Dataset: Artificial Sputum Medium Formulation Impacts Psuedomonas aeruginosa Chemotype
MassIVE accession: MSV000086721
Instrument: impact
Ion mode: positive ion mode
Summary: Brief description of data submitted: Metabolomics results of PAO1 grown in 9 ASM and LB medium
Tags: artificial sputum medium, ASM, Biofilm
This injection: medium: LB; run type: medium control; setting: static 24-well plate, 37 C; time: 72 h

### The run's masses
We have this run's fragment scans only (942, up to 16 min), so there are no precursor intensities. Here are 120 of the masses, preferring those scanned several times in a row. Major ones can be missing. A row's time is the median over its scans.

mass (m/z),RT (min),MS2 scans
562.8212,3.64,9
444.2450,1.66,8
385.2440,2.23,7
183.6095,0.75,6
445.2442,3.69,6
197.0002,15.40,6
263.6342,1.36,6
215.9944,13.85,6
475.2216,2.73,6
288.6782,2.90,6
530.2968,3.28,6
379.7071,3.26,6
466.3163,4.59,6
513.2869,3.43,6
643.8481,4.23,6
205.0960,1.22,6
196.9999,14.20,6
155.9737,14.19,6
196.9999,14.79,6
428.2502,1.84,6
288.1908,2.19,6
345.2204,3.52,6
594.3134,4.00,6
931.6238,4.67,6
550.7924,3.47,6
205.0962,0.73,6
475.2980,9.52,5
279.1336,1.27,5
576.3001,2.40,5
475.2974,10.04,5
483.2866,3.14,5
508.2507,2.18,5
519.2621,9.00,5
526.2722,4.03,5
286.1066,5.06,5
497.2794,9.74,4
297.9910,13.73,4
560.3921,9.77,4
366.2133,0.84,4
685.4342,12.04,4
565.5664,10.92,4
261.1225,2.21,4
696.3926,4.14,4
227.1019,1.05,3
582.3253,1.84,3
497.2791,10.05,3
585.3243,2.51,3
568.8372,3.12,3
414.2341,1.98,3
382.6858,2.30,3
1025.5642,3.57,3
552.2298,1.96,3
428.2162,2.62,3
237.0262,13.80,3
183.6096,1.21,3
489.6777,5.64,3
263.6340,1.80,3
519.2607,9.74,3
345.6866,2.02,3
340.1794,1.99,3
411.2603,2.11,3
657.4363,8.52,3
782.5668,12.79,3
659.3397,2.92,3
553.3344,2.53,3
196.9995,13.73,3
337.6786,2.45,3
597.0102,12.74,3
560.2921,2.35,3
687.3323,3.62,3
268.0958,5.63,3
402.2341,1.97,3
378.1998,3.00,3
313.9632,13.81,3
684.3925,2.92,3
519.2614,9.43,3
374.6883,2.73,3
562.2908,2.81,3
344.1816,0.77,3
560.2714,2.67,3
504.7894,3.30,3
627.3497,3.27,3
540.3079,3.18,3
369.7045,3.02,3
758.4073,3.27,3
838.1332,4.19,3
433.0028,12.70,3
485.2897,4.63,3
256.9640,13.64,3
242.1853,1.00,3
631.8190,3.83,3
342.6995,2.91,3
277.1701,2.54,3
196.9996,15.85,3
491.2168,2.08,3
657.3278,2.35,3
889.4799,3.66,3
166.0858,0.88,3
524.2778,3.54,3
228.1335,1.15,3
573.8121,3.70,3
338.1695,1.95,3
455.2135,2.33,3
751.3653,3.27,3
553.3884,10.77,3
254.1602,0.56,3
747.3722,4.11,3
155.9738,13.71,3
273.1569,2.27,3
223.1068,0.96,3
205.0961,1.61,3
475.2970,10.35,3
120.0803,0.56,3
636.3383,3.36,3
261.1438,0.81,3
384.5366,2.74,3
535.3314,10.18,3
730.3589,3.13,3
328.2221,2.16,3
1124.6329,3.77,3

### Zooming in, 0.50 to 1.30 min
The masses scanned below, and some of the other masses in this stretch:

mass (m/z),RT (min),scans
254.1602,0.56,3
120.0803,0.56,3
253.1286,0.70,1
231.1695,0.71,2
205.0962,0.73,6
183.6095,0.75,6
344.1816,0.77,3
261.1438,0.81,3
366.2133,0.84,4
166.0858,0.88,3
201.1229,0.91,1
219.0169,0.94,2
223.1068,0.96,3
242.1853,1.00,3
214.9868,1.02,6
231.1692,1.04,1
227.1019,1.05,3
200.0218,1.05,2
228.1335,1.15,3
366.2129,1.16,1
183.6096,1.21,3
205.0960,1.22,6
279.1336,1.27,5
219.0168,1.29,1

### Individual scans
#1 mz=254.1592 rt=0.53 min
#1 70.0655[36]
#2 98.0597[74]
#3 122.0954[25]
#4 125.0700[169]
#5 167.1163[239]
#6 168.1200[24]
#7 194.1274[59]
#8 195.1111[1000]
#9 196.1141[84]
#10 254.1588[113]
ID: [M+H]+ of C11H19N5O2; a weak lead is Verpacamide A, NC(N)=NCCCC1NC(=O)C2CCCN2C1=O or something close to it. (p = 0.59).
Fragment ions:
  98.0597 C5H8NO+ loss of C6H12N4O
  125.0700 C6H9N2O+ loss of C5H11N3O
  194.1274 C10H16N3O+ loss of CH4N2O
  254.1588 C11H20N5O2+ (precursor)

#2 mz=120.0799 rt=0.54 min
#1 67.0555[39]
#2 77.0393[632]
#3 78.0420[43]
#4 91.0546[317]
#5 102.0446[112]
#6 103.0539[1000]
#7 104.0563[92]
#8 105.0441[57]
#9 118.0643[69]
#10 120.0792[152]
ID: Ion formula C8H10N+; adduct and structure open. (p = 1.00).
Fragment ions:
  77.0393 C6H5+ loss of C2H5N
  91.0546 C7H7+ loss of CH3N
  103.0539 C8H7+ loss of NH3
  120.0792 C8H10N+ (precursor)

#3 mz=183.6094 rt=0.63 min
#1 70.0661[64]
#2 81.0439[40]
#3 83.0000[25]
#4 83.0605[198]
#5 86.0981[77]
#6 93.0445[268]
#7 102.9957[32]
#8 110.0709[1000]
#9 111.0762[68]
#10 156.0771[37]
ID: No confident formula. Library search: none.

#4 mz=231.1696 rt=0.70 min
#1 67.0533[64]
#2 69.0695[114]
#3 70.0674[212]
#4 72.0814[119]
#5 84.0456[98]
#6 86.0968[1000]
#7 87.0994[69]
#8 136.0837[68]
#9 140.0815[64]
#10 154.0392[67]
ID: C11H23N2O3+; most likely C11H22N2O3 as [M+H]+. No structure assigned. (p = 0.86).
Fragment ions:
  67.0533 C5H7+ loss of C6H16N2O3
  69.0695 C5H9+ loss of C6H14N2O3
  72.0814 C4H10N+ loss of C7H13NO3
  84.0456 C4H6NO+ loss of C7H17NO2
  86.0968 C5H12N+ loss of C6H11NO3
Candidates for C11H22N2O3 [M+H]+, with the chance of each:
  Leucylvaline, CC(C)CC(N)C(=O)NC(C(=O)O)C(C)C 0.14
  H-Ile-Val-OH, CCC(C)C(N)C(=O)NC(C(=O)O)C(C)C 0.09
  not listed 0.77

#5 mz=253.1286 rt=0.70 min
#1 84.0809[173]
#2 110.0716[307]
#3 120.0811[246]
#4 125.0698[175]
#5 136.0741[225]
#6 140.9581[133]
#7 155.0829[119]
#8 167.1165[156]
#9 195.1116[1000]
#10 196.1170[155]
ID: Fragments with one fitting formula: 120.0811 C8H10N+, 84.0809 C5H10N+. Candidate ion formulas, none certain: C11H17N4O3+ 0.25. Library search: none.

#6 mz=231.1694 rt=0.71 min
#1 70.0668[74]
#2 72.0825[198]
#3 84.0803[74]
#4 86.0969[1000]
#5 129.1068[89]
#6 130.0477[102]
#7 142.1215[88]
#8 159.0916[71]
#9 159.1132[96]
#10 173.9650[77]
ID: Tentative composition C11H23N2O3+. (p = 0.55).
Fragment ions:
  84.0803 C5H10N+ loss of C6H13NO3
  86.0969 C5H12N+ loss of C6H11NO3
  142.1215 C8H16NO+ loss of C3H7NO2
  159.1132 C7H15N2O2+ loss of C4H8O

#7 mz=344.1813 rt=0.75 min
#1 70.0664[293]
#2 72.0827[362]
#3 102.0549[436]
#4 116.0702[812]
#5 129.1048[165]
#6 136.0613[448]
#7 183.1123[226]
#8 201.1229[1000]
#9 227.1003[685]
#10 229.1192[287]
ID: [M+H]+ of C15H25N3O6; a weak lead is Glu-Val-Pro, CC(C)C(NC(=O)C(N)CCC(=O)O)C(=O)N1CCCC1C(=O)O or something close to it. (p = 0.53).
Fragment ions:
  70.0664 C4H8N+
  102.0549 C4H8NO2+
  116.0702 C5H10NO2+
  136.0613 C4H10NO4+
  183.1123 C9H15N2O2+ loss of C6H11NO4
  201.1229 C9H17N2O3+ loss of C6H9NO3
  227.1003 C10H15N2O4+ loss of C5H11NO2
  229.1192 C10H17N2O4+ loss of C5H9NO2

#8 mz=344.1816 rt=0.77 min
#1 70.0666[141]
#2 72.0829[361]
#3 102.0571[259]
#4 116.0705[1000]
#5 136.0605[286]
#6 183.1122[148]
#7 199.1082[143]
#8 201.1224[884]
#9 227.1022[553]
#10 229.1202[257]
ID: Tentative composition C15H26N3O6+. (p = 0.51).
Fragment ions:
  70.0666 C4H8N+
  116.0705 C5H10NO2+
  136.0605 C4H10NO4+
  183.1122 C9H15N2O2+ loss of C6H11NO4
  199.1082 C9H15N2O3+ loss of C6H11NO3
  201.1224 C9H17N2O3+ loss of C6H9NO3
  227.1022 C10H15N2O4+ loss of C5H11NO2

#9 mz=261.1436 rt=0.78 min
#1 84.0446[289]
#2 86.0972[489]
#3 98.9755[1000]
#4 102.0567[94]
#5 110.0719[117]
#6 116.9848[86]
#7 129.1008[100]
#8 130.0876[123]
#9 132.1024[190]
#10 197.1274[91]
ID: Tentative composition C11H21N2O5+. (p = 0.72). Class: Carboxylic acids and derivatives.
Fragment ions:
  84.0446 C4H6NO+ loss of C7H15NO4
  86.0972 C5H12N+ loss of C6H9NO5
  129.1008 C6H13N2O+ loss of C5H8O4
  132.1024 C6H14NO2+ loss of C5H7NO3
  197.1274 C10H17N2O2+ loss of CH2O2 + H2O
Candidates for C11H20N2O5 [M+H]+, with the chance of each:
  Glu-Leu, CC(C)CC(NC(=O)C(N)CCC(=O)O)C(=O)O 0.17
  glutamylisoleucine, CCC(C)C(NC(=O)C(N)CCC(=O)O)C(=O)O 0.04
  not listed 0.79

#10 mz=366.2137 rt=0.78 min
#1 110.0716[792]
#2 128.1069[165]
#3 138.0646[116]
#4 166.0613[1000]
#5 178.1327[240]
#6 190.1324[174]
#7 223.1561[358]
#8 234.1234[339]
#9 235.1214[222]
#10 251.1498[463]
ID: C17H28N5O4+; most likely C17H27N5O4 as [M+H]+. No structure assigned. A better scan would help confirm this. (p = 0.90).
Fragment ions:
  110.0716 C5H8N3+
  128.1069 C7H14NO+
  138.0646 C6H8N3O+
  166.0613 C7H8N3O2+
  178.1327 C10H16N3+ loss of C7H12N2O4
  190.1324 C11H16N3+ loss of C6H12N2O4
  223.1561 C11H19N4O+ loss of C6H9NO3
  234.1234 C12H16N3O2+ loss of C5H12N2O2
  235.1214 C16H15N2+
  251.1498 C12H19N4O2+ loss of C5H9NO2
Candidates for C17H27N5O4 [M+H]+, with the chance of each:
  CC(C)CC(N)C(=O)NC(Cc1cnc[nH]1)C(=O)N1CCCC1C(=O)O 0.38
  CCC(C)C(N)C(=O)NC(Cc1cnc[nH]1)C(=O)N1CCCC1C(=O)O 0.09
  not listed 0.53

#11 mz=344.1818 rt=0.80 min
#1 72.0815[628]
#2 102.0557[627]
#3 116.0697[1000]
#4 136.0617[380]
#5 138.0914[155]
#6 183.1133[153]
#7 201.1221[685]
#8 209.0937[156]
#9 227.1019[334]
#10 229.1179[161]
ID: [M+H]+ of C15H25N3O6; a weak lead is Glu-Val-Pro, CC(C)C(NC(=O)C(N)CCC(=O)O)C(=O)N1CCCC1C(=O)O or something close to it. (p = 0.51).
Fragment ions:
  72.0815 C4H10N+
  102.0557 C4H8NO2+
  116.0697 C5H10NO2+
  136.0617 C4H10NO4+
  138.0914 C8H12NO+
  183.1133 C9H15N2O2+ loss of C6H11NO4
  201.1221 C9H17N2O3+ loss of C6H9NO3
  227.1019 C10H15N2O4+ loss of C5H11NO2
  229.1179 C10H17N2O4+ loss of C5H9NO2

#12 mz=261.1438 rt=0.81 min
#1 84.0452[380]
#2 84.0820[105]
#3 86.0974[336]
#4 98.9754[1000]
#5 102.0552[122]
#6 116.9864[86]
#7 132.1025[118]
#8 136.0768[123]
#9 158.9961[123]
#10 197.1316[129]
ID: Tentative composition C11H21N2O5+. Much of the strong signal is not assigned to this ion.

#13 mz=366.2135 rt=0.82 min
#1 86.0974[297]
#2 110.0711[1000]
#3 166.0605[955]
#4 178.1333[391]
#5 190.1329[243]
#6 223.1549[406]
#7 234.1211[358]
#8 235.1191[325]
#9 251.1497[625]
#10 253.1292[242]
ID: C17H28N5O4+; most likely C17H27N5O4 as [M+H]+. No structure assigned. A better scan would help confirm this. (p = 0.92).
Fragment ions:
  86.0974 C5H12N+
  110.0711 C5H8N3+
  166.0605 C7H8N3O2+
  178.1333 C10H16N3+ loss of C7H12N2O4
  190.1329 C11H16N3+ loss of C6H12N2O4
  223.1549 C11H19N4O+ loss of C6H9NO3
  235.1191 C11H15N4O2+ loss of C6H13NO2
  251.1497 C12H19N4O2+ loss of C5H9NO2
  253.1292 C11H17N4O3+ loss of C6H11NO
Candidates for C17H27N5O4 [M+H]+, with the chance of each:
  CC(C)CC(N)C(=O)NC(Cc1cnc[nH]1)C(=O)N1CCCC1C(=O)O 0.42
  CCC(C)C(N)C(=O)NC(Cc1cnc[nH]1)C(=O)N1CCCC1C(=O)O 0.10
  not listed 0.48

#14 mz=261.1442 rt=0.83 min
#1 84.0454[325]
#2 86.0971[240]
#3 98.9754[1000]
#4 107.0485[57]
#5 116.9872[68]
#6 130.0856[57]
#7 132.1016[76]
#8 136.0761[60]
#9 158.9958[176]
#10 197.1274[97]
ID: Tentative composition C11H21N2O5+. Much of the strong signal is not assigned to this ion.

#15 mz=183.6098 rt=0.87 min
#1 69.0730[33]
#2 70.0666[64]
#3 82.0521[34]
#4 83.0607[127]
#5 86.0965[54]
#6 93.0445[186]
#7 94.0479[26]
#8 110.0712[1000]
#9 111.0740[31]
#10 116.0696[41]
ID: No confident formula. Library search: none.

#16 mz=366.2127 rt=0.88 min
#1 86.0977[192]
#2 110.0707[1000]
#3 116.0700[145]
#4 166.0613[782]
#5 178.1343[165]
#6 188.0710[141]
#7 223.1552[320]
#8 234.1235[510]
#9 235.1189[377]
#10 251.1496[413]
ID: C17H28N5O4+; most likely C17H27N5O4 as [M+H]+. No structure assigned. (p = 0.95).
Fragment ions:
  86.0977 C5H12N+
  110.0707 C5H8N3+
  116.0700 C5H10NO2+
  166.0613 C7H8N3O2+
  178.1343 C10H16N3+ loss of C7H12N2O4
  188.0710 C11H10NO2+ loss of C6H18N4O2
  223.1552 C11H19N4O+ loss of C6H9NO3
  234.1235 C12H16N3O2+ loss of C5H12N2O2
  235.1189 C11H15N4O2+ loss of C6H13NO2
  251.1496 C12H19N4O2+ loss of C5H9NO2
Candidates for C17H27N5O4 [M+H]+, with the chance of each:
  CC(C)CC(N)C(=O)NC(Cc1cnc[nH]1)C(=O)N1CCCC1C(=O)O 0.47
  CCC(C)C(N)C(=O)NC(Cc1cnc[nH]1)C(=O)N1CCCC1C(=O)O 0.11
  not listed 0.42

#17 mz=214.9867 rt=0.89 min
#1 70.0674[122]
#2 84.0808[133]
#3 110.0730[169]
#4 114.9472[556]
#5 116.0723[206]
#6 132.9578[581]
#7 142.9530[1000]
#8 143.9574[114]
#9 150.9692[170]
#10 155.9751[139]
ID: Reads as inorganic or metal-containing ion. (p = 0.80)

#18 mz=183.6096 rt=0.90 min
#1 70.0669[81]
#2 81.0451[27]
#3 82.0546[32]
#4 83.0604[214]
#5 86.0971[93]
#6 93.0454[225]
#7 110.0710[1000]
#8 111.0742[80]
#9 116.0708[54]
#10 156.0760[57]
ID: No confident formula. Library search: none.

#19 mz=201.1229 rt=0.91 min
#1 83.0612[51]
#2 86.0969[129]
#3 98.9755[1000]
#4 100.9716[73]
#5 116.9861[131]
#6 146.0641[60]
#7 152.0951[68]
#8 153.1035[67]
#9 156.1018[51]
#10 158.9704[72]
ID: Fragments with one fitting formula: 153.1035 C8H13N2O+, 86.0969 C5H12N+, 83.0612 C4H7N2+. No confident formula. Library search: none.

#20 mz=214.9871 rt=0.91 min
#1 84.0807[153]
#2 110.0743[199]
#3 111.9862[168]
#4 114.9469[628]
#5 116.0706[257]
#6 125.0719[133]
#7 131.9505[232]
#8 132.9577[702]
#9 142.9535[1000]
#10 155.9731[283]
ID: Reads as inorganic or metal-containing ion. (p = 0.80)

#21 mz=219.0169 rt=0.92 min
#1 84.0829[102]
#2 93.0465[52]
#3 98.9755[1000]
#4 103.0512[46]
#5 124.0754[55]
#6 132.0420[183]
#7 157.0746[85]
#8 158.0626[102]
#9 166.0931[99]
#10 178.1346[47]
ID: Reads as inorganic or metal-containing ion. A better scan would help confirm this. (p = 0.69)

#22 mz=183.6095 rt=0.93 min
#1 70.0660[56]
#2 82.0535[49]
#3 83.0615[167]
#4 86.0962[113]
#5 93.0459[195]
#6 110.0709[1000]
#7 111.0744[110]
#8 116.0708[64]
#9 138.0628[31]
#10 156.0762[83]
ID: No confident formula. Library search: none.

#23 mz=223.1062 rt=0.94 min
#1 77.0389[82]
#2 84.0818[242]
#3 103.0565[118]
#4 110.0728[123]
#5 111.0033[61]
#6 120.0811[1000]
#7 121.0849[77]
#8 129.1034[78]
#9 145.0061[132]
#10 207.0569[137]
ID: C11H15N2O3+; most likely C11H14N2O3 as [M+H]+. No structure assigned. (p = 0.78).
Fragment ions:
  77.0389 C6H5+ loss of C5H10N2O3
  84.0818 C5H10N+ loss of C6H5NO3
  120.0811 C8H10N+ loss of C3H5NO3

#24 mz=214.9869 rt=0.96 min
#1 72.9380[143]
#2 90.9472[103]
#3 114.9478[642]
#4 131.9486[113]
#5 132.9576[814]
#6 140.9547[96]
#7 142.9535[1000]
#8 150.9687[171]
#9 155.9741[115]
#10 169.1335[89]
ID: Reads as inorganic or metal-containing ion. (p = 0.80)

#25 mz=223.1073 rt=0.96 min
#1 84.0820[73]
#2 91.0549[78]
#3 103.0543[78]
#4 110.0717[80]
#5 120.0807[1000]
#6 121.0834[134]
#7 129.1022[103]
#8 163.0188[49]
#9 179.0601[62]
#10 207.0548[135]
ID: C11H15N2O3+; most likely C11H14N2O3 as [M+H]+. No structure assigned. (p = 0.95).
Fragment ions:
  84.0820 C5H10N+ loss of C6H5NO3
  91.0549 C7H7+ loss of C4H8N2O3
  103.0543 C8H7+ loss of C3H8N2O3
  120.0807 C8H10N+ loss of C3H5NO3
Candidates for C11H14N2O3 [M+H]+, with the chance of each:
  Glycyl-phenylalanine, NCC(=O)NC(Cc1ccccc1)C(=O)O 0.26
  2-(methylcarbamoylamino)-3-phenylpropanoic acid, CNC(=O)NC(Cc1ccccc1)C(=O)O 0.04
  not listed 0.70

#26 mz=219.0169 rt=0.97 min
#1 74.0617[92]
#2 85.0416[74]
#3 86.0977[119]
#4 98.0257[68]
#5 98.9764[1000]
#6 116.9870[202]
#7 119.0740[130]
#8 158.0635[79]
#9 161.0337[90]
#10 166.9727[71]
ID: Reads as inorganic or metal-containing ion. A better scan would help confirm this. (p = 0.78)

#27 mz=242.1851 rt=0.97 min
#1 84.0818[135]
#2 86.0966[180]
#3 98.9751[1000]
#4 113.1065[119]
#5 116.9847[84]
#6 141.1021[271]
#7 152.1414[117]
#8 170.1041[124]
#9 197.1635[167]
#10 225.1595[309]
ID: Neutral losses: NH3 to 225.1595, CH3NO to 197.1635. Fragments with one fitting formula: 113.1065 C6H13N2+, 86.0966 C5H12N+, 84.0818 C5H10N+. No confident formula. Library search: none.

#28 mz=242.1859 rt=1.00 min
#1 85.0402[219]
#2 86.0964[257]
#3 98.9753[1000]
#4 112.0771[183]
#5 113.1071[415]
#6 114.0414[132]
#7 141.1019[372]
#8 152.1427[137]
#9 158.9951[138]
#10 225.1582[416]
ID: Neutral losses: NH3 to 225.1582. Fragments with one fitting formula: 113.1071 C6H13N2+, 86.0964 C5H12N+, 85.0402 C3H5N2O+. No confident formula. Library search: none.

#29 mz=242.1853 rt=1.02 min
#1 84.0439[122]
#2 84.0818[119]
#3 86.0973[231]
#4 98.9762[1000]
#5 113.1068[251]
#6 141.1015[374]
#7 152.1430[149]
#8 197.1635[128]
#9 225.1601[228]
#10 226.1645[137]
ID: Neutral losses: NH3 to 225.1601, CH3NO to 197.1635. Fragments with one fitting formula: 113.1068 C6H13N2+, 86.0973 C5H12N+, 84.0818 C5H10N+. No confident formula. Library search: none.

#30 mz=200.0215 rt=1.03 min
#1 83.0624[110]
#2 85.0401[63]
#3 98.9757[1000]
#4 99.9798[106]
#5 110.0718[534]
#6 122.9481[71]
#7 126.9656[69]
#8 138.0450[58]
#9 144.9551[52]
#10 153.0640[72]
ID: Reads as inorganic or metal-containing ion. A better scan would help confirm this. (p = 0.77)

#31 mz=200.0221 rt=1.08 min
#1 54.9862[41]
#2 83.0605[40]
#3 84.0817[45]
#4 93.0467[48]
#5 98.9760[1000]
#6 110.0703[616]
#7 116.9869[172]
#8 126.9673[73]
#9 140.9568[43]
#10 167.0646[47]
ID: Reads as inorganic or metal-containing ion. (p = 0.80)

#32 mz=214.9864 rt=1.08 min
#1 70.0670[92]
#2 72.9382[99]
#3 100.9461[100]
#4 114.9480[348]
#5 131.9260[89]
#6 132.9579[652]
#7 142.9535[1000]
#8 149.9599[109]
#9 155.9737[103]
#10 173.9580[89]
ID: Reads as inorganic or metal-containing ion. (p = 0.80)

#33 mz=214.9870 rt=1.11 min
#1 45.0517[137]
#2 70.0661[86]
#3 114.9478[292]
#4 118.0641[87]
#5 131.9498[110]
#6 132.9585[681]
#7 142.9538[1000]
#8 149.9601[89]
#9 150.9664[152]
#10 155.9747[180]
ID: Reads as inorganic or metal-containing ion. (p = 0.80)

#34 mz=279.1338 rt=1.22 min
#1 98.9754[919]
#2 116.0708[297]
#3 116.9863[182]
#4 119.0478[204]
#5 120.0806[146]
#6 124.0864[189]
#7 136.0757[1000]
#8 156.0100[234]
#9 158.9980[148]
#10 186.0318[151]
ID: [M+H]+ of C14H18N2O4; a weak lead is tyrosyl-proline, NC(Cc1ccc(O)cc1)C(=O)N1CCCC1C(=O)O or something close to it. (p = 0.61).
Fragment ions:
  116.0708 C5H10NO2+ loss of C9H9NO2
  119.0478 C8H7O+ loss of C6H12N2O3
  120.0806 C8H10N+ loss of C6H9NO4
  136.0757 C8H10NO+ loss of C6H9NO3
Candidates for C14H18N2O4 [M+H]+, with the chance of each:
  tyrosyl-proline, NC(Cc1ccc(O)cc1)C(=O)N1CCCC1C(=O)O 0.41
  not listed 0.59

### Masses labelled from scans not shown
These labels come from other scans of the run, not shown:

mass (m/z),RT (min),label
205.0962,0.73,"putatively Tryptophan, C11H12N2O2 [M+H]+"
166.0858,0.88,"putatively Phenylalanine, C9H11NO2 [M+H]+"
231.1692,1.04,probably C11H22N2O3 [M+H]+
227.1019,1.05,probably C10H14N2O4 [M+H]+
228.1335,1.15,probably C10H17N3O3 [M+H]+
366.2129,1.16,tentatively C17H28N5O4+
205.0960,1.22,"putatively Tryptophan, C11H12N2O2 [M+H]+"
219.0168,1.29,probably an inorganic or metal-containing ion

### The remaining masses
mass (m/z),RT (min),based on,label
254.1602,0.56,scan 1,"tentatively Verpacamide A or an isomer, C11H19N5O2 [M+H]+"
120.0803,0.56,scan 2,C8H10N+
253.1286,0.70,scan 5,unknown
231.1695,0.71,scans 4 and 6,probably C11H22N2O3 [M+H]+
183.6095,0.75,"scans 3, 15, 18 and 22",unknown
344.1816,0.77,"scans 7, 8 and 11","tentatively Glu-Val-Pro or an isomer, C15H25N3O6 [M+H]+"
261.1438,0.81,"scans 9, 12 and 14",tentatively C11H21N2O5+
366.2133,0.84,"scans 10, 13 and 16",probably C17H27N5O4 [M+H]+
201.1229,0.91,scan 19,unknown
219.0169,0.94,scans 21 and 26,probably an inorganic or metal-containing ion
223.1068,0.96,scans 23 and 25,probably C11H14N2O3 [M+H]+
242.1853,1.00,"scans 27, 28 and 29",unknown
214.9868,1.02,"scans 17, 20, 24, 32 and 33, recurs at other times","probably an inorganic or metal-containing ion (perhaps background, or a peak's tail)"
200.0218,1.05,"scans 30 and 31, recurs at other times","probably an inorganic or metal-containing ion (perhaps background, or a peak's tail)"
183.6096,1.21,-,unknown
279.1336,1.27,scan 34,"tentatively tyrosyl-proline or an isomer, C14H18N2O4 [M+H]+"